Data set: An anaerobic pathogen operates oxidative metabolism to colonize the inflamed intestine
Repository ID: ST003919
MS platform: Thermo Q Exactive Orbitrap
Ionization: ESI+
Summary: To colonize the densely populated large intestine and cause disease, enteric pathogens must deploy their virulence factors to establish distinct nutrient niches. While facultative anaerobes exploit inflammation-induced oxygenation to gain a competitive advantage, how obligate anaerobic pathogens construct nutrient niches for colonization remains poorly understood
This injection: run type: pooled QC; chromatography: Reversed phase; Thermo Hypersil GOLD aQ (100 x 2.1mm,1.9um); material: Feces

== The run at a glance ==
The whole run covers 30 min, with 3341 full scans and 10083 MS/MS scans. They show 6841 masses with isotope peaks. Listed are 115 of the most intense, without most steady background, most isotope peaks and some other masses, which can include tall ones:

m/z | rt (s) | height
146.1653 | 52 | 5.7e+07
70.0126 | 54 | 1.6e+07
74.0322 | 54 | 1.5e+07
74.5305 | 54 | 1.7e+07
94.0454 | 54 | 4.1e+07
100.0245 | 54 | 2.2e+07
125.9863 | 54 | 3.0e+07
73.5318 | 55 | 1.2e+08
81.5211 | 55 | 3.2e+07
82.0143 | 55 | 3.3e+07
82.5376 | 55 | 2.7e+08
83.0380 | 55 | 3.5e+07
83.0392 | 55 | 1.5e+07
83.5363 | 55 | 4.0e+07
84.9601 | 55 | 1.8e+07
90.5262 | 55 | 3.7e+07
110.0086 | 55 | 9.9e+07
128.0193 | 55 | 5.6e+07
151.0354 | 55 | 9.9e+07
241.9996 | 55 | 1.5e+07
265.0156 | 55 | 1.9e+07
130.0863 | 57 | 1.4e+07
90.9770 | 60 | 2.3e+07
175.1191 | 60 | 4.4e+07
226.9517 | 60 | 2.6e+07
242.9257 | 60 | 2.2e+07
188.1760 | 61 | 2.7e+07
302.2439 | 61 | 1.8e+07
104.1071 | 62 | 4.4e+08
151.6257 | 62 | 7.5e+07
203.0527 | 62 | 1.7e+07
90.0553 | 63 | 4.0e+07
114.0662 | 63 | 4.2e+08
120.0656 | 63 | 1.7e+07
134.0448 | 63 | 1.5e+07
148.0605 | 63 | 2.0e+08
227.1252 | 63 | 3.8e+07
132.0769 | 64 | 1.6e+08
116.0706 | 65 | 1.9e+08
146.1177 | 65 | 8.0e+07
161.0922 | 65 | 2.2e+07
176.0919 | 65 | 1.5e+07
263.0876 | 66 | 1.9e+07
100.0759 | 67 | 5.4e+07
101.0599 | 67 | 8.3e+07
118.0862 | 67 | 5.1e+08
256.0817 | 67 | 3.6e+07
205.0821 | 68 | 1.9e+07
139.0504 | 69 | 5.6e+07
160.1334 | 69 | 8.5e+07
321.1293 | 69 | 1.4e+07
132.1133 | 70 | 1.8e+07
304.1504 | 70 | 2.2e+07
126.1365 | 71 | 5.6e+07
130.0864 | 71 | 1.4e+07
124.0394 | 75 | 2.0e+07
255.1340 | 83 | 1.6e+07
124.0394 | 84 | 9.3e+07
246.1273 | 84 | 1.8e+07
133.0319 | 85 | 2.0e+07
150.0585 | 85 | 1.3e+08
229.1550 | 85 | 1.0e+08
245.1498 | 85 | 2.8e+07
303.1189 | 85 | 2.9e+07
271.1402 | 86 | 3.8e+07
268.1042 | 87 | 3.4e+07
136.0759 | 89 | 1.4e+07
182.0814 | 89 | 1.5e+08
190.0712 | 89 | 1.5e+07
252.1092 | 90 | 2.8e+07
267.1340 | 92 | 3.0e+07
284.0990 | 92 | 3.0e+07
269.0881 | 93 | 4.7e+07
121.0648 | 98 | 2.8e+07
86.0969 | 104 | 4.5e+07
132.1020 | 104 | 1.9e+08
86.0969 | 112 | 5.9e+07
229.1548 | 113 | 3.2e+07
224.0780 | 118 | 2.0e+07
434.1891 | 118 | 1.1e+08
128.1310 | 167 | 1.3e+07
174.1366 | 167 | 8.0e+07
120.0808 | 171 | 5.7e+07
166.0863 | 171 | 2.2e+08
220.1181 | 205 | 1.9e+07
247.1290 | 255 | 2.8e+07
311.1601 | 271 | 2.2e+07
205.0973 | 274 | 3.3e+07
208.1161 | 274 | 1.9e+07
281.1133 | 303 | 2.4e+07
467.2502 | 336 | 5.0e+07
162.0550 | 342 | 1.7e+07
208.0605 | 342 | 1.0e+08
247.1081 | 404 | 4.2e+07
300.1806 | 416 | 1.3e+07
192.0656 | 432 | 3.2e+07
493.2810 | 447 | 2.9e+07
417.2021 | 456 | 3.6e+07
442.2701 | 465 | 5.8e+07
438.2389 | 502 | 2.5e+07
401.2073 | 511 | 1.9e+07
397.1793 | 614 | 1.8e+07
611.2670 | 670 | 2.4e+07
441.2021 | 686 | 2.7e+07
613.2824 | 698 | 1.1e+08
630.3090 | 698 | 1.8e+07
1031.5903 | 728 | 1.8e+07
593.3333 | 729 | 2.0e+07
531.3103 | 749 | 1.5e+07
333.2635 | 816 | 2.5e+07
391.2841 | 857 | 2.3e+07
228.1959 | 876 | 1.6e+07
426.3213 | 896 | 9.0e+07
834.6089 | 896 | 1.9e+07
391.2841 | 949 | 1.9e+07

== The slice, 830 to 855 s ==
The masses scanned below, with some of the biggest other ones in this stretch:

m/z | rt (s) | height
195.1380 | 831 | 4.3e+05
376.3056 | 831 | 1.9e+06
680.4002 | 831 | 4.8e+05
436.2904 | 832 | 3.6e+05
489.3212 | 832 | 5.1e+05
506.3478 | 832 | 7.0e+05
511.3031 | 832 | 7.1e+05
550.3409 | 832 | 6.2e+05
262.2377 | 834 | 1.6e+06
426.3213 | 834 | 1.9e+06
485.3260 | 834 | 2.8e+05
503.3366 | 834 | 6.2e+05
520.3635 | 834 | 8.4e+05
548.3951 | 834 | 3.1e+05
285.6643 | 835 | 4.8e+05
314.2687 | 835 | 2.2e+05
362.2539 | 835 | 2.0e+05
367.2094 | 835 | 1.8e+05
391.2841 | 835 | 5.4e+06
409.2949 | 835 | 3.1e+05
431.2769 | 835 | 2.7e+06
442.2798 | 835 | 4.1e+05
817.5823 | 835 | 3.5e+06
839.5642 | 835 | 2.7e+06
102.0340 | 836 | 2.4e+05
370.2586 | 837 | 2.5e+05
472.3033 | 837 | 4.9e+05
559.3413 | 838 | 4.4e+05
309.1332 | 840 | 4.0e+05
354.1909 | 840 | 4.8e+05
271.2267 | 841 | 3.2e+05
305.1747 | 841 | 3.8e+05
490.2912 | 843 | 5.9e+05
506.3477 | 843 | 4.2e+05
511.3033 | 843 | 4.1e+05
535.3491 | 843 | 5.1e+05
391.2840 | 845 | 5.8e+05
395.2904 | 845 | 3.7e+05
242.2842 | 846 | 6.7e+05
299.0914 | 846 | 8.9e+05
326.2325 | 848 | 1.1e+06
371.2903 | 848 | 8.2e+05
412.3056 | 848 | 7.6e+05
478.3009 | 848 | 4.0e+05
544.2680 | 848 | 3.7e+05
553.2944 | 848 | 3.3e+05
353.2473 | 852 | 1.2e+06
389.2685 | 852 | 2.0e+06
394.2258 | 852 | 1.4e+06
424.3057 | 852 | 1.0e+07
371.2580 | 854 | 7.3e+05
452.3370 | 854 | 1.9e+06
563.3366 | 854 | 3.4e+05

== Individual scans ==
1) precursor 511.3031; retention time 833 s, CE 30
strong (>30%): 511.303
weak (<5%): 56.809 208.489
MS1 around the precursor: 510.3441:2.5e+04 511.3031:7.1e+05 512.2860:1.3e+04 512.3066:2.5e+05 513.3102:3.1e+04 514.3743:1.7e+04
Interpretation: Ion formula probably C29H44NaO6+. This scan alone may not settle the call.

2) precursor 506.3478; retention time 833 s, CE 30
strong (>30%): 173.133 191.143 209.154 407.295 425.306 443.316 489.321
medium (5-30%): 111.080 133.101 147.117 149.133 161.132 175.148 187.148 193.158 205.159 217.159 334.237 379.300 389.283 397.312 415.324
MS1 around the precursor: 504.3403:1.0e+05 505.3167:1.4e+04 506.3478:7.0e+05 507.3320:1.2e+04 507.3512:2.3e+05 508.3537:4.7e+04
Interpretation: Appears at about the same time as scan 1, and together they fit one molecule, C29H44O6, as [M+Na]+ there and [M+NH4]+ here. The ion is then C29H48NO6+.
Assigned peaks:
- 111.080 C7H11O+
- 133.101 C10H13+
- 147.117 C11H15+
- 149.133 C11H17+
- 161.132 C12H17+
- 173.133 C13H17+
- 175.148 C13H19+
- 187.148 C14H19+
- 191.143 C13H19O+
- 193.158 C13H21O+
- 205.159 C14H21O+
- 209.154 C13H21O2+
- 217.159 C15H21O+
- 334.237 C20H32NO3+
- 379.300 C27H39O+
- 389.283 C28H37O+
- 397.312 C27H41O2+
- 407.295 C28H39O2+
- 425.306 C28H41O3+
- 443.316 C28H43O4+ (loss of CH5NO2)
- 489.321 C29H45O6+ (loss of NH3)

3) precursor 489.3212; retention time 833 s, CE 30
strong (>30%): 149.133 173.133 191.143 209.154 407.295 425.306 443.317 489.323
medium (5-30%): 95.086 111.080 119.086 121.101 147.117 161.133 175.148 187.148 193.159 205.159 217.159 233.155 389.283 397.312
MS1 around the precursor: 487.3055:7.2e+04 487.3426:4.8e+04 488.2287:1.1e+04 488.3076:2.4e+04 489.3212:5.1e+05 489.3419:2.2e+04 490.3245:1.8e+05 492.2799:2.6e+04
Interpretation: Elutes with scan 2, and the two masses fit one molecule, C29H44O6, as [M+NH4]+ there and [M+H]+ here. So this ion is probably C29H45O6+.
Assigned peaks:
- 95.086 C7H11+
- 111.080 C7H11O+
- 119.086 C9H11+
- 121.101 C9H13+
- 147.117 C11H15+
- 149.133 C11H17+
- 161.133 C12H17+
- 173.133 C13H17+
- 175.148 C13H19+
- 187.148 C14H19+
- 191.143 C13H19O+
- 193.159 C13H21O+
- 205.159 C14H21O+
- 209.154 C13H21O2+
- 217.159 C15H21O+
- 233.155 C15H21O2+
- 407.295 C28H39O2+
- 425.306 C28H41O3+ (loss of CH2O2 + H2O)
- 443.317 C28H43O4+ (loss of CH2O2)
- 489.323 precursor

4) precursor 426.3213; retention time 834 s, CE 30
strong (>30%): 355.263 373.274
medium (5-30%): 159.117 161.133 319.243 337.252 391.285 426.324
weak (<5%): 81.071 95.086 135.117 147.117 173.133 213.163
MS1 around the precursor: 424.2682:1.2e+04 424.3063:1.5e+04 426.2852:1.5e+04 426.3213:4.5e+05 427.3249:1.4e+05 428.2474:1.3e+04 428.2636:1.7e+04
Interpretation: Likely Muricholic acid, CC(CCC(=O)O)C1CCC2C3C(O)C(O)C4CC(O)CCC4(C)C3CCC12C (C24H40O5, [M+NH4]+). (p = 0.72). Likely class: Steroids and steroid derivatives.
Assigned peaks:
- 147.117 C11H15+
- 159.117 C12H15+
- 161.133 C12H17+
- 173.133 C13H17+
- 337.252 C24H33O+
- 355.263 C24H35O2+
- 373.274 C24H37O3+ (loss of 2 H2O + NH3)
- 391.285 C24H39O4+ (loss of H2O + NH3)
- 426.324 precursor
Possible structures for C24H40O5 [M+NH4]+ (probability):
- Muricholic acid, CC(CCC(=O)O)C1CCC2C3C(O)C(O)C4CC(O)CCC4(C)C3CCC12C 0.72
- CC(CCC(=O)O)C1CCC2C3C(O)CC4CC(O)CCC4(C)C3C(O)CC12C 0.05
- other 0.23

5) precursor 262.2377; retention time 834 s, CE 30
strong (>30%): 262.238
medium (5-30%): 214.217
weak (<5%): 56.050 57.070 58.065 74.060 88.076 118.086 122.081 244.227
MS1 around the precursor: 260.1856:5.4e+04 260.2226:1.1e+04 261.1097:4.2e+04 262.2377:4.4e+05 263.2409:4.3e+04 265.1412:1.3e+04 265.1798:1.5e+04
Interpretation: Tentatively N,N-bis(2-hydroxyethyl)decan-1-amine oxide, CCCCCCCCCC[N+]([O-])(CCO)CCO or a related isomer (C14H31NO3, [M+H]+). (p = 0.65).
Assigned peaks:
- 56.050 C3H6N+
- 57.070 C4H9+
- 58.065 C3H8N+
- 74.060 C3H8NO+
- 88.076 C4H10NO+
- 118.086 C5H12NO2+
- 122.081 C4H12NO3+
- 214.217 C13H28NO+ (loss of CH4O2)
- 244.227 C14H30NO2+ (loss of H2O)
- 262.238 precursor

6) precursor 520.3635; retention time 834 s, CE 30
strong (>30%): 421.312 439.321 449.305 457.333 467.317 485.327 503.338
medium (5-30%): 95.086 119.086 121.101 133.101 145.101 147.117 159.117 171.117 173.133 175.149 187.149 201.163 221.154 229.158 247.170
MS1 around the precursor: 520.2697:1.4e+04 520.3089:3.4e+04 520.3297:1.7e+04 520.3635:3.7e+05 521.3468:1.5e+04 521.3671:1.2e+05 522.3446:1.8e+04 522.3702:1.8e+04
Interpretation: Likely formula C30H46O6 ([M+NH4]+, ion C30H50NO6+). (p = 0.99).
Assigned peaks:
- 95.086 C7H11+
- 119.086 C9H11+
- 121.101 C9H13+
- 133.101 C10H13+
- 145.101 C11H13+
- 147.117 C11H15+
- 159.117 C12H15+
- 171.117 C13H15+
- 173.133 C13H17+
- 175.149 C13H19+
- 187.149 C14H19+
- 201.163 C15H21+
- 221.154 C14H21O2+
- 229.158 C16H21O+
- 247.170 C16H23O2+
- 421.312 C29H41O2+
- 439.321 C29H43O3+
- 449.305 C30H41O3+
- 467.317 C30H43O4+ (loss of 2 H2O + NH3)
- 485.327 C30H45O5+ (loss of H2O + NH3)
- 503.338 C30H47O6+ (loss of NH3)

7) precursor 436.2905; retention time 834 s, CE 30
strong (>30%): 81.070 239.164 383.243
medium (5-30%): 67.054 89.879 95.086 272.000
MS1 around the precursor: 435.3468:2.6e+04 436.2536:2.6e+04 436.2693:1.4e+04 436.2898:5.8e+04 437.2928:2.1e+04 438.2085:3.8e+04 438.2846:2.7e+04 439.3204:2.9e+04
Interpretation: Likely formula C21H38O8 ([M+NH4]+, ion C21H42NO8+). This scan alone may not settle the call. (p = 0.86).
Assigned peaks:
- 67.054 C5H7+
- 81.070 C6H9+
- 95.086 C7H11+
- 239.164 C14H23O3+
- 383.243 C21H35O6+ (loss of 2 H2O + NH3)

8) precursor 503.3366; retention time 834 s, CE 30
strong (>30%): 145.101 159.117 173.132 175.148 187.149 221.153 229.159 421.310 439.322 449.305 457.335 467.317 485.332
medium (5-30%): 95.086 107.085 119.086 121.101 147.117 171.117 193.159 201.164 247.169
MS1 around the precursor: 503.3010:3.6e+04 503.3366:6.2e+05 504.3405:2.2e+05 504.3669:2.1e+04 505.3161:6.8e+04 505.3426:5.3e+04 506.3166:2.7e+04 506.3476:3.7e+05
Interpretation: Elutes with scan 6, and together they fit one molecule, C30H46O6, as [M+NH4]+ there and [M+H]+ here. The ion is then C30H47O6+.
Assigned peaks:
- 95.086 C7H11+
- 107.085 C8H11+
- 119.086 C9H11+
- 121.101 C9H13+
- 145.101 C11H13+
- 147.117 C11H15+
- 159.117 C12H15+
- 171.117 C13H15+
- 173.132 C13H17+
- 175.148 C13H19+
- 187.149 C14H19+
- 193.159 C13H21O+
- 201.164 C15H21+
- 221.153 C14H21O2+
- 229.159 C16H21O+
- 247.169 C16H23O2+
- 421.310 C29H41O2+
- 439.322 C29H43O3+ (loss of CH2O2 + H2O)
- 449.305 C30H41O3+ (loss of 3 H2O)
- 467.317 C30H43O4+ (loss of 2 H2O)

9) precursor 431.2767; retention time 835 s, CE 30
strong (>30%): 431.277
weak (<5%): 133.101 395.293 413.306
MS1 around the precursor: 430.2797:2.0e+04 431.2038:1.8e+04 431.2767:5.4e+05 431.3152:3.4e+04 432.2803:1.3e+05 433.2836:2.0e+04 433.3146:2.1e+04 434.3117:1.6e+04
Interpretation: Comes out with scan 4, and together they fit one molecule, C24H40O5, as [M+NH4]+ there and [M+Na]+ here. The ion is then C24H40NaO5+.

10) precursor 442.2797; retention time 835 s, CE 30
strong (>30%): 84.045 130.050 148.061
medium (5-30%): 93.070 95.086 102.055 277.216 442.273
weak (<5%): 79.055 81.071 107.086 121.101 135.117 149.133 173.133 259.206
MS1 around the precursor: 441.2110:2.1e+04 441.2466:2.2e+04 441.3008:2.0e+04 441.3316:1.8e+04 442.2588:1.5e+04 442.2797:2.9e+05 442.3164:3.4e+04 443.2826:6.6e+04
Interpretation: Likely formula C23H39NO7 ([M+H]+, ion C23H40NO7+). (p = 0.75). Likely class: Carboxylic acids and derivatives.
Assigned peaks:
- 79.055 C6H7+
- 81.071 C6H9+
- 84.045 C4H6NO+
- 93.070 C7H9+
- 95.086 C7H11+
- 102.055 C4H8NO2+
- 107.086 C8H11+
- 121.101 C9H13+
- 130.050 C5H8NO3+
- 148.061 C5H10NO4+
- 277.216 C18H29O2+

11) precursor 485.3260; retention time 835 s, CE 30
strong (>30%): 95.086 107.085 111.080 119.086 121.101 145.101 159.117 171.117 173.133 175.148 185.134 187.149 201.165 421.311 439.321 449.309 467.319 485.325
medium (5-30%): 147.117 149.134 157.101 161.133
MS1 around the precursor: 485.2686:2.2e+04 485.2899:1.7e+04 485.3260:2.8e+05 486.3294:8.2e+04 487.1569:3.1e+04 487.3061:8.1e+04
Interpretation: Comes out with scan 6, and the two masses fit one molecule, C30H46O6, as [M+NH4]+ there and [M+H-H2O]+ here. That would make the ion C30H45O5+.
Assigned peaks:
- 95.086 C7H11+
- 107.085 C8H11+
- 111.080 C7H11O+
- 119.086 C9H11+
- 121.101 C9H13+
- 145.101 C11H13+
- 147.117 C11H15+
- 157.101 C12H13+
- 159.117 C12H15+
- 161.133 C12H17+
- 171.117 C13H15+
- 173.133 C13H17+
- 175.148 C13H19+
- 187.149 C14H19+
- 201.165 C15H21+
- 421.311 C29H41O2+ (loss of CH2O2 + H2O)
- 439.321 C29H43O3+ (loss of CH2O2)
- 485.325 precursor

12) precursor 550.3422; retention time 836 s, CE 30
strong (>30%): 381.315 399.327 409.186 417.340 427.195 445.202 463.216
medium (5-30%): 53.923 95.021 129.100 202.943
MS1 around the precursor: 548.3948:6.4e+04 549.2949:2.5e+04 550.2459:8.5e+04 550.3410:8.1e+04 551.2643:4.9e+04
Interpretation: Ion formula probably C27H52NO8S+. This scan alone may not settle the call. The spectrum may be mixed.

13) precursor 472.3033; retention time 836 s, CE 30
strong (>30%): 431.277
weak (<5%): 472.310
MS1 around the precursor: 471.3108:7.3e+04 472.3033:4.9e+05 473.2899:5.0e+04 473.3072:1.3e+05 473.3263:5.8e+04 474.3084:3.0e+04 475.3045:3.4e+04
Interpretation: Ion formula probably C26H43NNaO5+. (p = 0.76). Likely class: Steroids and steroid derivatives.
Assigned peaks:
- 431.277 C24H40NaO5+ (loss of C2H3N)
Possible structures for C26H43NO5 [M+Na]+ (probability):
- glycodeoxycholic acid, CC(CCC(=O)NCC(=O)O)C1CCC2C3CCC4CC(O)CCC4(C)C3CC(O)C12C 0.11
- other 0.89

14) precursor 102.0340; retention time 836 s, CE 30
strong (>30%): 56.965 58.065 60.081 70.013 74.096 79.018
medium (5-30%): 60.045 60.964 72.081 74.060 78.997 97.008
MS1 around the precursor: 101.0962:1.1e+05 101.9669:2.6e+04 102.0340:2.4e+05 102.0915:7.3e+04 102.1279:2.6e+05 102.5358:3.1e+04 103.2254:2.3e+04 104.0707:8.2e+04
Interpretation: Unassigned. The spectrum may be mixed.

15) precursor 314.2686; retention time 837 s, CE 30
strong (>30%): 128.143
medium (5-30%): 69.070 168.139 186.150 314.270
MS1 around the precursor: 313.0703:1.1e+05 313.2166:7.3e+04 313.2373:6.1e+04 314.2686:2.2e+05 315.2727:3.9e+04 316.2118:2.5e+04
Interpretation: Ion formula C18H36NO3+; adduct and structure open. (p = 0.99).
Assigned peaks:
- 69.070 C5H9+
- 128.143 C8H18N+
- 168.139 C10H18NO+
- 186.150 C10H20NO2+
- 314.270 precursor

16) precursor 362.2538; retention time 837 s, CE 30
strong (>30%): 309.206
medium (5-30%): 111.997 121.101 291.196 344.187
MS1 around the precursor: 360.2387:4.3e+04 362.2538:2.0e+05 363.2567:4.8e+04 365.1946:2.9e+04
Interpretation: Ion formula probably C18H36NO6+. (p = 0.85).
Assigned peaks:
- 121.101 C9H13+
- 291.196 C18H27O3+
- 309.206 C18H29O4+ (loss of 2 H2O + NH3)

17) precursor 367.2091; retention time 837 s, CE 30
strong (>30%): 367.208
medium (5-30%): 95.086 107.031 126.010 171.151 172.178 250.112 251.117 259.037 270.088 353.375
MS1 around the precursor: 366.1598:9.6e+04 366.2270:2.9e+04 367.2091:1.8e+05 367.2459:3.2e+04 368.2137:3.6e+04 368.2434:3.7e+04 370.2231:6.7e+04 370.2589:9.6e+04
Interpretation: Ion formula C18H32NaO6+; adduct and structure open. Another ion of the same compound would help confirm this.

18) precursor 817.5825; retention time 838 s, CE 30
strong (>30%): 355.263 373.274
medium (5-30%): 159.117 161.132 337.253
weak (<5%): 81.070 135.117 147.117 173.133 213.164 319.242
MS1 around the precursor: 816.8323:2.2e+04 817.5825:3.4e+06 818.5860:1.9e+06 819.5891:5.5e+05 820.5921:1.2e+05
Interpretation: Appears at about the same time as scan 4, and together they fit one molecule, C24H40O5, as [M+NH4]+ there and [2M+H]+ here. So this ion is probably C48H81O10+.
Assigned peaks:
- 147.117 C11H15+
- 159.117 C12H15+
- 161.132 C12H17+
- 173.133 C13H17+
- 213.164 C16H21+
- 319.242 C24H31+
- 337.253 C24H33O+
- 355.263 C24H35O2+
- 373.274 C24H37O3+

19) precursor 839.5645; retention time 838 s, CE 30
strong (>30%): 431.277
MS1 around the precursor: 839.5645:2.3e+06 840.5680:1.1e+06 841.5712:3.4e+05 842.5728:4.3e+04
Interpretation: Appears at about the same time as scan 4, and the two masses fit one molecule, C24H40O5, as [M+NH4]+ there and [2M+Na]+ here. So this ion is probably C48H80NaO10+.
Assigned peaks:
- 431.277 C24H40NaO5+

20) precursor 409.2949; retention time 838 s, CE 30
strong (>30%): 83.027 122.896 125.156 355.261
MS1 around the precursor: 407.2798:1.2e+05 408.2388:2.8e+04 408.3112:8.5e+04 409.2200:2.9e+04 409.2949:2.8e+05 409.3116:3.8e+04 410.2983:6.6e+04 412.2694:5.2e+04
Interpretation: Likely formula C24H40O5 ([M+H]+, ion C24H41O5+).

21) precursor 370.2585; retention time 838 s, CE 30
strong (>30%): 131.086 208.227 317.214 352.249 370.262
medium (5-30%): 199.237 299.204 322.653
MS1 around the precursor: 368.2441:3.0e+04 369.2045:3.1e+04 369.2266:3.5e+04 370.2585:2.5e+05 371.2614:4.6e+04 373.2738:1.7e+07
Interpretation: Ion formula probably C20H36NO5+.

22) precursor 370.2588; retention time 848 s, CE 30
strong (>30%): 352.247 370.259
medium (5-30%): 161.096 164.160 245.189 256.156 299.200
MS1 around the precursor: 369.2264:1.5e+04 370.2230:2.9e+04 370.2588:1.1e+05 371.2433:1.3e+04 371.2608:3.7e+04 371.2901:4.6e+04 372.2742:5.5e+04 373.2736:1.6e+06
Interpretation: Ion formula C20H36NO5+; adduct and structure open. (p = 0.94).
Assigned peaks:
- 161.096 C11H13O+
- 299.200 C20H27O2+
- 352.247 C20H34NO4+ (loss of H2O)
- 370.259 precursor

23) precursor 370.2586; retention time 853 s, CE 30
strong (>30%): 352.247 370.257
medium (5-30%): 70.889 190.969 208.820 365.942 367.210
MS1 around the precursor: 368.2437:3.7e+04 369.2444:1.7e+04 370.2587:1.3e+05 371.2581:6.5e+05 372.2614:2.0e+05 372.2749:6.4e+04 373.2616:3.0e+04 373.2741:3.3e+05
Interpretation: Ion formula probably C20H36NO5+. This scan alone may not settle the call.

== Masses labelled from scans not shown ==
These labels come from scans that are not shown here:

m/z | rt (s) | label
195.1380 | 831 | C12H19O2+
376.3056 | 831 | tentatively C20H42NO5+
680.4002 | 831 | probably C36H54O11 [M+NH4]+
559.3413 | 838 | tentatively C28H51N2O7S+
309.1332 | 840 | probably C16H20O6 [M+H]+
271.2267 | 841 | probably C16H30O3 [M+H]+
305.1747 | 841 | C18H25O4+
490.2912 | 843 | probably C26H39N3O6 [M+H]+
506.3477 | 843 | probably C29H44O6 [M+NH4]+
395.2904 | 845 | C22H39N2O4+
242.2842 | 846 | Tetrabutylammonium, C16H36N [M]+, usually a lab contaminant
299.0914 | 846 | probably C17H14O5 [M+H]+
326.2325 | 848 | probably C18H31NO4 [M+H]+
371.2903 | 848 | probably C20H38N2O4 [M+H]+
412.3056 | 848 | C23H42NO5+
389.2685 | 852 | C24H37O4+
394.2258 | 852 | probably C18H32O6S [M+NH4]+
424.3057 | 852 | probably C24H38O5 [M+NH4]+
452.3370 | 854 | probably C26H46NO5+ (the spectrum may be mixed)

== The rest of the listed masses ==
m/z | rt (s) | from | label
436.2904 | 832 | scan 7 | probably C21H38O8 [M+NH4]+
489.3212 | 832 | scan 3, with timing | probably [M+H]+ of the molecule that gives 506.3478 (C29H44O6)
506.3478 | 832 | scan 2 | probably C29H44O6 [M+NH4]+
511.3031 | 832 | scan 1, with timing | probably [M+Na]+ of the molecule that gives 506.3478 (C29H44O6)
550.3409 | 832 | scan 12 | tentatively C27H52NO8S+ (the spectrum may be mixed)
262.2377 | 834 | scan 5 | tentatively N,N-bis(2-hydroxyethyl)decan-1-amine oxide or an isomer, C14H31NO3 [M+H]+, usually a lab contaminant
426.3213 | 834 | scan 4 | likely Muricholic acid, C24H40O5 [M+NH4]+
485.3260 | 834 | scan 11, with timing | probably [M+H-H2O]+ of the molecule that gives 520.3635 (C30H46O6)
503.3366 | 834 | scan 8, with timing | probably [M+H]+ of the molecule that gives 520.3635 (C30H46O6)
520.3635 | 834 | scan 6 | probably C30H46O6 [M+NH4]+
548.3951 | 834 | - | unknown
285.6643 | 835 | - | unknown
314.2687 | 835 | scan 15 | C18H36NO3+
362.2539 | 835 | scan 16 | tentatively C18H36NO6+
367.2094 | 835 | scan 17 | probably C18H32NaO6+
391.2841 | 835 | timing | probably [M+H-H2O]+ of the molecule that gives 426.3213 (likely Muricholic acid)
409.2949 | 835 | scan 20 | probably C24H40O5 [M+H]+
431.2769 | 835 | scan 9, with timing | probably [M+Na]+ of the molecule that gives 426.3213 (likely Muricholic acid)
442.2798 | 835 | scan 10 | probably C23H39NO7 [M+H]+
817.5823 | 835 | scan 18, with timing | probably [2M+H]+ of the molecule that gives 426.3213 (likely Muricholic acid)
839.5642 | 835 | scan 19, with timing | probably [2M+Na]+ of the molecule that gives 426.3213 (likely Muricholic acid)
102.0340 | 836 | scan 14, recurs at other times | unknown (perhaps background, or a peak's tail)
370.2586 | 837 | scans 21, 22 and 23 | tentatively C20H36NO5+
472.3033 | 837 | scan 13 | tentatively C26H43NNaO5+
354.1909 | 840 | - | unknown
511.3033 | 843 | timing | probably [M+Na]+ of the molecule that gives 506.3477 (C29H44O6)
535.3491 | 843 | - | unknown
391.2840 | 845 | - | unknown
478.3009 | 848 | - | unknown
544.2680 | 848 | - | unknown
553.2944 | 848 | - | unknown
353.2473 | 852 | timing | probably [M+H-2H2O]+ of the molecule that gives 389.2685 (C24H36O4)
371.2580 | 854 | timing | probably [M+H-H2O]+ of the molecule that gives 389.2685 (C24H36O4)
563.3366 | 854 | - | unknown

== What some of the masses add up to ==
- At 832 s, 3 masses probably come from one molecule, C29H44O6: 506.3478 [M+NH4]+, 489.3212 [M+H]+ and 511.3031 [M+Na]+.
- At 834 s, 5 masses probably come from one molecule, likely Muricholic acid (C24H40O5): 426.3213 [M+NH4]+, 431.2769 [M+Na]+, 391.2841 [M+H-H2O]+, 817.5823 [2M+H]+ and 839.5642 [2M+Na]+.
- At 834 s, 3 masses probably come from one molecule, C30H46O6: 520.3635 [M+NH4]+, 503.3366 [M+H]+ and 485.3260 [M+H-H2O]+.
- At 843 s, 2 masses probably come from one molecule, C29H44O6: 506.3477 [M+NH4]+ and 511.3033 [M+Na]+.
- At 852 s, 3 masses probably come from one molecule, C24H36O4: 389.2685 [M+H]+, 371.2580 [M+H-H2O]+ and 353.2473 [M+H-2H2O]+.